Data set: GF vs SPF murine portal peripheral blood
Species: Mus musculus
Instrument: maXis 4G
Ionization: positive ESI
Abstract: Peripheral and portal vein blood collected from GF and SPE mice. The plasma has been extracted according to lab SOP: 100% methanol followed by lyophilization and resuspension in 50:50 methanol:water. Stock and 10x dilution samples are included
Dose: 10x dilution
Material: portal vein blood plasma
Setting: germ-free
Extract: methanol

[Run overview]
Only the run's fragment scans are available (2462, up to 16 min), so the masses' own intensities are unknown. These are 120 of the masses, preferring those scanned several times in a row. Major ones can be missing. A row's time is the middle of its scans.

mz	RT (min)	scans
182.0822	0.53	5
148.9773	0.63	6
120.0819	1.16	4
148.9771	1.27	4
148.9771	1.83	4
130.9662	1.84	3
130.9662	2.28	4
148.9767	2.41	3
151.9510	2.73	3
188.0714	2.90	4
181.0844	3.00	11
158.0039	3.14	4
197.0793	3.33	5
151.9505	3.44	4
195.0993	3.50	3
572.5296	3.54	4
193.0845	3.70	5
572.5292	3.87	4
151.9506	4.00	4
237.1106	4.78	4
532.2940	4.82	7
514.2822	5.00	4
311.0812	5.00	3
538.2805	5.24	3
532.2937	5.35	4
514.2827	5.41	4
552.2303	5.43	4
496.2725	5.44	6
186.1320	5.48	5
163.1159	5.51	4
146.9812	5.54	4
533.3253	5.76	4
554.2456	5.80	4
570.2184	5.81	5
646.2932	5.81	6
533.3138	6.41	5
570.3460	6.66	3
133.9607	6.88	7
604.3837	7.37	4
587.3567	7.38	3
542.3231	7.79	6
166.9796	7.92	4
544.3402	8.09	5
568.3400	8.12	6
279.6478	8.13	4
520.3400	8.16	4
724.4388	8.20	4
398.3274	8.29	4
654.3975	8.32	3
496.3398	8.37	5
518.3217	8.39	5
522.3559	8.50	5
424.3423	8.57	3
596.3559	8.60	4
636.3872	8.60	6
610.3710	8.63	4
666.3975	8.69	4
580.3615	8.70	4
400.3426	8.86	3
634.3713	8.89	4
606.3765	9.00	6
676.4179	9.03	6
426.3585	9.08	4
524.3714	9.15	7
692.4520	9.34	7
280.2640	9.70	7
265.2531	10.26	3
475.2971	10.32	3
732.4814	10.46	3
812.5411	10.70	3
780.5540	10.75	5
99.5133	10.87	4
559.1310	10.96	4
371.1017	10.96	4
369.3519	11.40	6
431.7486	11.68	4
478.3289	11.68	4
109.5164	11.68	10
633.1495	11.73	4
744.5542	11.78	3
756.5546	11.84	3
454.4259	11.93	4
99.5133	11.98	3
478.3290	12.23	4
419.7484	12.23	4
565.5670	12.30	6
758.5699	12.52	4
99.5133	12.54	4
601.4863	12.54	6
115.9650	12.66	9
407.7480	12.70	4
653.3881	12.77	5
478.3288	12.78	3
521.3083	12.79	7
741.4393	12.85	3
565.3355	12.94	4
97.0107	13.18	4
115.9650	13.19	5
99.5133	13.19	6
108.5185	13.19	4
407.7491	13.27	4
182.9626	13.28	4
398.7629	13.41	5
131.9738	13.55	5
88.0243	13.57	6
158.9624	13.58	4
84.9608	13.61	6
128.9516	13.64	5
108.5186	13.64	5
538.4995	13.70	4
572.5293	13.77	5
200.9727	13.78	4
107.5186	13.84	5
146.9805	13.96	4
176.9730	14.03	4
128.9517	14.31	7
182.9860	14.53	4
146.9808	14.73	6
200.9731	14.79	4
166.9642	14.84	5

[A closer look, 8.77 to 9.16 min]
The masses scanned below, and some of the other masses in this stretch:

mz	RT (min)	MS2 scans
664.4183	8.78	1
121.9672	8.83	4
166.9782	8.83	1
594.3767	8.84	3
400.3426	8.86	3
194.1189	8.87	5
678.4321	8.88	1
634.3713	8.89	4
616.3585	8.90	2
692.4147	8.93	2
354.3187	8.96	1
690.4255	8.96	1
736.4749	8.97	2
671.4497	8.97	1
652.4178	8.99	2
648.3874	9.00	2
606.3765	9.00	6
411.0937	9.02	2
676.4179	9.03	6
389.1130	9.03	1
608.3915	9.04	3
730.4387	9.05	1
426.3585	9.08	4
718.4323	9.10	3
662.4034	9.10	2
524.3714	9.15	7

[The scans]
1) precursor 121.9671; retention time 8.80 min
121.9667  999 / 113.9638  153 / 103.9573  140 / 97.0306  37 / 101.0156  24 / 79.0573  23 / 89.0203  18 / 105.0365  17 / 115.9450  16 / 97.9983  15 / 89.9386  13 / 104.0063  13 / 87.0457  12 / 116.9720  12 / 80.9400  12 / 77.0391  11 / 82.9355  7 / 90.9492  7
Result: Reads as inorganic or metal-containing ion.

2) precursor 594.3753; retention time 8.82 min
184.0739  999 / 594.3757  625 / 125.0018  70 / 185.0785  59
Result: Tentatively the lipid PC 21:1;O (C29H56NO9P, [M+H]+).
Fragment ions: m/z 184.0739 C5H15NO4P+; m/z 594.3757 C29H57NO9P+ precursor

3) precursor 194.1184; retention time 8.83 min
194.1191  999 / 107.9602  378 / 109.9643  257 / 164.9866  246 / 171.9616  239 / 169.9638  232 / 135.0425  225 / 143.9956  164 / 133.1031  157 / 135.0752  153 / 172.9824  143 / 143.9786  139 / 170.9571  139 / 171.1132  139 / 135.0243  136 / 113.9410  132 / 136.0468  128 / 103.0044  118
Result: Tentative composition C11H16NO2+. This scan alone may not settle the call. Some main peaks are unassigned, so the spectrum may be mixed.

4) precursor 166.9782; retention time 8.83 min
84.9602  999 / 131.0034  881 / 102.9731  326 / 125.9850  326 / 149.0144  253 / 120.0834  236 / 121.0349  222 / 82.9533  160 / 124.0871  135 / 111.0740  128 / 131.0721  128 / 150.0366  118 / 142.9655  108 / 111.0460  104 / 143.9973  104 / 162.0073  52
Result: Probably not a sample metabolite as such: iron adduct ion, FeC6H7O2+.

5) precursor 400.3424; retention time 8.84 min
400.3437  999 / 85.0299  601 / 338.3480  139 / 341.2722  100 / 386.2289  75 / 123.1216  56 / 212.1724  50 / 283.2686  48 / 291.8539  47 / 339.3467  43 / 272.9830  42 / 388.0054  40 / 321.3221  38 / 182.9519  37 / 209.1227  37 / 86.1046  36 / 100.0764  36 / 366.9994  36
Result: The ion is C23H46NO4+.

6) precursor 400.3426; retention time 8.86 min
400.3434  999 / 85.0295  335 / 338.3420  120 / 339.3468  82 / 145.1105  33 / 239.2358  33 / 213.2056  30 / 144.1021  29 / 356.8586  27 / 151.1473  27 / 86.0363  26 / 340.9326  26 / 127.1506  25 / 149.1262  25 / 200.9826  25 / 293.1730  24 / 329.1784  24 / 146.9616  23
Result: The ion is C23H46NO4+. Likely class: Fatty Acyls.
Fragment ions: m/z 85.0295 C4H5O2+; m/z 144.1021 C7H14NO2+; m/z 338.3420 C22H44NO+ (CH2O3 lost); m/z 400.3434 C23H46NO4+ precursor

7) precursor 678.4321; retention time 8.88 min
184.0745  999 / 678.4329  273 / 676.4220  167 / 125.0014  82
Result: Tentatively the lipid PC 26:2;O2 (C34H64NO10P, [M+H]+).
Fragment ions: m/z 125.0014 C2H6O4P+; m/z 184.0745 C5H15NO4P+; m/z 678.4329 C34H65NO10P+ precursor

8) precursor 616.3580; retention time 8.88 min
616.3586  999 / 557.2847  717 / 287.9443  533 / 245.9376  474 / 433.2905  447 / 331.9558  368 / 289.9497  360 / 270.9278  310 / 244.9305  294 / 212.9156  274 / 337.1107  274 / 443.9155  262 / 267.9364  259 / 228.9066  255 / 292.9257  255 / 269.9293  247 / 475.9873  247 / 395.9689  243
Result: Elutes with scan 2, and together they fit one molecule, C29H56NO9P, as [M+H]+ there and [M+Na]+ here. So this ion is probably C29H56NNaO9P+.

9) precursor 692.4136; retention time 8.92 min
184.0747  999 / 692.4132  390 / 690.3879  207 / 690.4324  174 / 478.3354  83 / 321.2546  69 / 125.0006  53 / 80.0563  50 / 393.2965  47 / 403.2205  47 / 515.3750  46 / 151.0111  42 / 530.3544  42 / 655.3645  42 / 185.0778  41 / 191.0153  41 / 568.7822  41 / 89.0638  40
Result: Tentatively the lipid PC 26:3;O3 (C34H62NO11P, [M+H]+). This scan alone may not settle the call.
Fragment ions: m/z 125.0006 C2H6O4P+; m/z 184.0747 C5H15NO4P+; m/z 321.2546 C17H38O3P+; m/z 478.3354 C31H44NO3+; m/z 692.4132 C34H63NO11P+ precursor

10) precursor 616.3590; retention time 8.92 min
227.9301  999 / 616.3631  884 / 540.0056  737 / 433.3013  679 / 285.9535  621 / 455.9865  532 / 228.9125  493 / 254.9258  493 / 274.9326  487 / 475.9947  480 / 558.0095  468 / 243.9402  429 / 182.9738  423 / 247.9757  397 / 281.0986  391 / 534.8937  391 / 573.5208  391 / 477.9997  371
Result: Comes out with scan 2, and the two masses fit one molecule, C29H56NO9P, as [M+H]+ there and [M+Na]+ here. Likely the lipid PC 21:1;O (C29H56NO9P, [M+Na]+). Some main peaks are unassigned, so the spectrum may be mixed.

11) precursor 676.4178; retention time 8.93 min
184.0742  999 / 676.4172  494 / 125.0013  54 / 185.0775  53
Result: Likely the lipid PC 26:3;O2 (C34H62NO10P, [M+H]+).
Fragment ions: m/z 125.0013 C2H6O4P+; m/z 184.0742 C5H15NO4P+; m/z 676.4172 C34H63NO10P+ precursor

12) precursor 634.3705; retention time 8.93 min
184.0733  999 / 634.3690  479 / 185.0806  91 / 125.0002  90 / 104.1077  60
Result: Tentative composition C31H57NO10P+.
Fragment ions: m/z 104.1077 C5H14NO+; m/z 125.0002 C2H6O4P+; m/z 184.0733 C5H15NO4P+; m/z 185.0806 C9H13O4+; m/z 634.3690 C31H57NO10P+ precursor

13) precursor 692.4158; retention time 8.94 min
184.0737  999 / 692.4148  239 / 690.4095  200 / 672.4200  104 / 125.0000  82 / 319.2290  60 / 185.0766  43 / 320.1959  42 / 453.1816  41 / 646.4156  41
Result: Tentatively the lipid PC 26:3;O3 (C34H62NO11P, [M+H]+). This scan alone may not settle the call.
Fragment ions: m/z 125.0000 C2H6O4P+; m/z 184.0737 C5H15NO4P+; m/z 319.2290 C20H31O3+

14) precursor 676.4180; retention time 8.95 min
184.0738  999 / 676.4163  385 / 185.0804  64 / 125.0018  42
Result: Likely the lipid PC 26:3;O2 (C34H62NO10P, [M+H]+).
Fragment ions: m/z 184.0738 C5H15NO4P+; m/z 676.4163 C34H63NO10P+ precursor

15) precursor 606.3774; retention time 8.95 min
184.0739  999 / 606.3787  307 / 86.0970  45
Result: Likely formula C30H56NO9P ([M+H]+, ion C30H57NO9P+). Likely class: Glycerophospholipids.
Fragment ions: m/z 86.0970 C5H12N+; m/z 184.0739 C5H15NO4P+; m/z 606.3787 C30H57NO9P+ precursor

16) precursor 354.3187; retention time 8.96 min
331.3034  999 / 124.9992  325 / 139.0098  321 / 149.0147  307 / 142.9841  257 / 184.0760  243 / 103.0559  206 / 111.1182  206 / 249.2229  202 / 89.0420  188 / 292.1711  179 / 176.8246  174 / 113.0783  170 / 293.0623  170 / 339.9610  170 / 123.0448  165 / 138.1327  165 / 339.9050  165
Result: No annotation.

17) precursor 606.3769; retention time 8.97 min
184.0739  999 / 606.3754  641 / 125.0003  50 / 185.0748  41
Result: Tentatively the lipid PC 22:2;O (C30H56NO9P, [M+H]+).
Fragment ions: m/z 125.0003 C2H6O4P+; m/z 184.0739 C5H15NO4P+; m/z 606.3754 C30H57NO9P+ precursor

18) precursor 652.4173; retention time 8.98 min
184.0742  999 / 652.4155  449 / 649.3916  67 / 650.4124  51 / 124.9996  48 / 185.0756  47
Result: Tentative composition C32H63NO10P+. Likely class: Glycerophospholipids. This scan alone may not settle the call.
Fragment ions: m/z 124.9996 C2H6O4P+; m/z 184.0742 C5H15NO4P+

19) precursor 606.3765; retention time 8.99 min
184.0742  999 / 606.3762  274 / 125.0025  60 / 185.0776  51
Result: Likely formula C30H56NO9P ([M+H]+, ion C30H57NO9P+). Likely class: Glycerophospholipids.
Fragment ions: m/z 184.0742 C5H15NO4P+; m/z 606.3762 C30H57NO9P+ precursor

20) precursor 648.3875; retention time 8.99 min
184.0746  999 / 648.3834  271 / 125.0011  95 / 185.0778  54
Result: Tentatively the lipid PC 24:3;O2 (C32H58NO10P, [M+H]+).
Fragment ions: m/z 125.0011 C2H6O4P+; m/z 184.0746 C5H15NO4P+; m/z 648.3834 C32H59NO10P+ precursor

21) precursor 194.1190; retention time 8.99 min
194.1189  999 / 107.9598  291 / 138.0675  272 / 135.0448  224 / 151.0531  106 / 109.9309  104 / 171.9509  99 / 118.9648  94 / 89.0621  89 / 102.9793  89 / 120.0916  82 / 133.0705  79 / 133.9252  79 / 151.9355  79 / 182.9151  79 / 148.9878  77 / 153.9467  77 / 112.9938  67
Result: Tentative composition C11H16NO2+. This scan alone may not settle the call.

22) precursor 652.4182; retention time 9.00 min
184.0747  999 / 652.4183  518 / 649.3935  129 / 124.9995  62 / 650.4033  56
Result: Tentatively the lipid PC 24:1;O2 (C32H62NO10P, [M+H]+).
Fragment ions: m/z 124.9995 C2H6O4P+; m/z 184.0747 C5H15NO4P+; m/z 652.4183 C32H63NO10P+ precursor

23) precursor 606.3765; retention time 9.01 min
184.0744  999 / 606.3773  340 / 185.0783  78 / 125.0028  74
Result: Tentatively the lipid PC 22:2;O (C30H56NO9P, [M+H]+).
Fragment ions: m/z 184.0744 C5H15NO4P+; m/z 606.3773 C30H57NO9P+ precursor

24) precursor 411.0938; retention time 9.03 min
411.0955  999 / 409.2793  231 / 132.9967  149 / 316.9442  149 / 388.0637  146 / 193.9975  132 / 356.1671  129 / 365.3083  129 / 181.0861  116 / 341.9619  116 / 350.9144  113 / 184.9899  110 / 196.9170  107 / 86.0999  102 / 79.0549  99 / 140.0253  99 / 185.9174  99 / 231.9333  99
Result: Unassigned.

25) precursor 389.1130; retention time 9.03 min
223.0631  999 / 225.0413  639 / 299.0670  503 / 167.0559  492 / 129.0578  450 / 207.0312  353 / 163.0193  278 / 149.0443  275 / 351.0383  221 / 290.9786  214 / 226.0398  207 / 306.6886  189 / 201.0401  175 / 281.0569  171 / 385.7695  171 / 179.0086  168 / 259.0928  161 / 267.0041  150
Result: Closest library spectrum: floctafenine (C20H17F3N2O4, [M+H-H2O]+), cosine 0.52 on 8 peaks; too weak to name it.

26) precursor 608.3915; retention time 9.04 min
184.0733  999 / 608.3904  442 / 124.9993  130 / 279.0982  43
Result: Tentative composition C30H59NO9P+. Likely class: Glycerophospholipids.
Fragment ions: m/z 124.9993 C2H6O4P+; m/z 184.0733 C5H15NO4P+

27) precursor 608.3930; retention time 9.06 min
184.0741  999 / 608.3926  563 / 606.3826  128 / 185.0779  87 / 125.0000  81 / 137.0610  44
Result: Likely the lipid PC 22:1;O (C30H58NO9P, [M+H]+).
Fragment ions: m/z 125.0000 C2H6O4P+; m/z 137.0610 C8H9O2+; m/z 184.0741 C5H15NO4P+; m/z 608.3926 C30H59NO9P+ precursor

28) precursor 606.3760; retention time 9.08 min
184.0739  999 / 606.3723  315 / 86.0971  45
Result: Tentative composition C30H57NO9P+. This scan alone may not settle the call.
Fragment ions: m/z 86.0971 C5H12N+; m/z 184.0739 C5H15NO4P+; m/z 606.3723 C30H57NO9P+ precursor

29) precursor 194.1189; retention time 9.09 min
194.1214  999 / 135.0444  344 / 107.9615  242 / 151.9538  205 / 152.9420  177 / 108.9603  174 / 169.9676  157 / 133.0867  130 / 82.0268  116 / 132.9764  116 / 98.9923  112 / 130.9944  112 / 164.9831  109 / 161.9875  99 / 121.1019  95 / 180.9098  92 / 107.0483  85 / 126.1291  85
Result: Unknown.

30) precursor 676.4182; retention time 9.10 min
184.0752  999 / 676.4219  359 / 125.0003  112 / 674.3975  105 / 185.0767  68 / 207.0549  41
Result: Tentative composition C34H63NO10P+. This scan alone may not settle the call.
Fragment ions: m/z 125.0003 C2H6O4P+; m/z 184.0752 C5H15NO4P+; m/z 676.4219 C34H63NO10P+ precursor

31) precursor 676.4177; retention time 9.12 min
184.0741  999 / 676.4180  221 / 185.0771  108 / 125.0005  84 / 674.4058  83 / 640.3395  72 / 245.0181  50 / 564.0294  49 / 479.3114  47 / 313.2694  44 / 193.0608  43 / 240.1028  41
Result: Tentatively the lipid PC 26:3;O2 (C34H62NO10P, [M+H]+).
Fragment ions: m/z 125.0005 C2H6O4P+; m/z 184.0741 C5H15NO4P+; m/z 240.1028 C15H14NO2+; m/z 676.4180 C34H63NO10P+ precursor

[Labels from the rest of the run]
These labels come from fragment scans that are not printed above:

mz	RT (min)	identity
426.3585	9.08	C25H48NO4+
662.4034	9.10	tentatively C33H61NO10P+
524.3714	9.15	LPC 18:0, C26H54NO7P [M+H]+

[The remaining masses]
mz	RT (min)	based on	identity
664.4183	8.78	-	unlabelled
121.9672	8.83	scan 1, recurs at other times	probably an inorganic or metal-containing ion (perhaps background, or a peak's tail)
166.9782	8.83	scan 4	probably an iron adduct ion
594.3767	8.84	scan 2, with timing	probably [M+H]+ of the molecule that gives 616.3585 (likely PC 21:1;O)
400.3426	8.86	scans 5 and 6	probably C23H46NO4+
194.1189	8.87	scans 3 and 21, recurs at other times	tentatively C11H16NO2+ (the spectrum may be mixed) (perhaps background, or a peak's tail)
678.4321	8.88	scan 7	tentatively PC 26:2;O2, C34H64NO10P [M+H]+
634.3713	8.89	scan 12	tentatively C31H57NO10P+
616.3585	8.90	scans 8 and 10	likely PC 21:1;O, C29H56NO9P [M+Na]+ (the spectrum may be mixed)
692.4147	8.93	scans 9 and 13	tentatively PC 26:3;O3, C34H62NO11P [M+H]+
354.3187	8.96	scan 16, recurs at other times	unlabelled (perhaps background, or a peak's tail)
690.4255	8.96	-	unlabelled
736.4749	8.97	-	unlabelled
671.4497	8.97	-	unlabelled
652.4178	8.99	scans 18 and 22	tentatively PC 24:1;O2, C32H62NO10P [M+H]+
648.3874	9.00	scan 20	tentatively PC 24:3;O2, C32H58NO10P [M+H]+
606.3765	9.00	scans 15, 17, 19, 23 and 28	tentatively PC 22:2;O, C30H56NO9P [M+H]+
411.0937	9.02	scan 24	unlabelled
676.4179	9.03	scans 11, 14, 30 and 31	likely PC 26:3;O2, C34H62NO10P [M+H]+
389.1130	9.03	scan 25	unlabelled
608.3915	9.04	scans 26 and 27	likely PC 22:1;O, C30H58NO9P [M+H]+
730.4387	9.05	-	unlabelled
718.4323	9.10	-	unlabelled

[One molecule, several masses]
- At 8.90 min, 2 masses probably come from one molecule, likely PC 21:1;O (C29H56NO9P): 616.3585 [M+Na]+ and 594.3767 [M+H]+.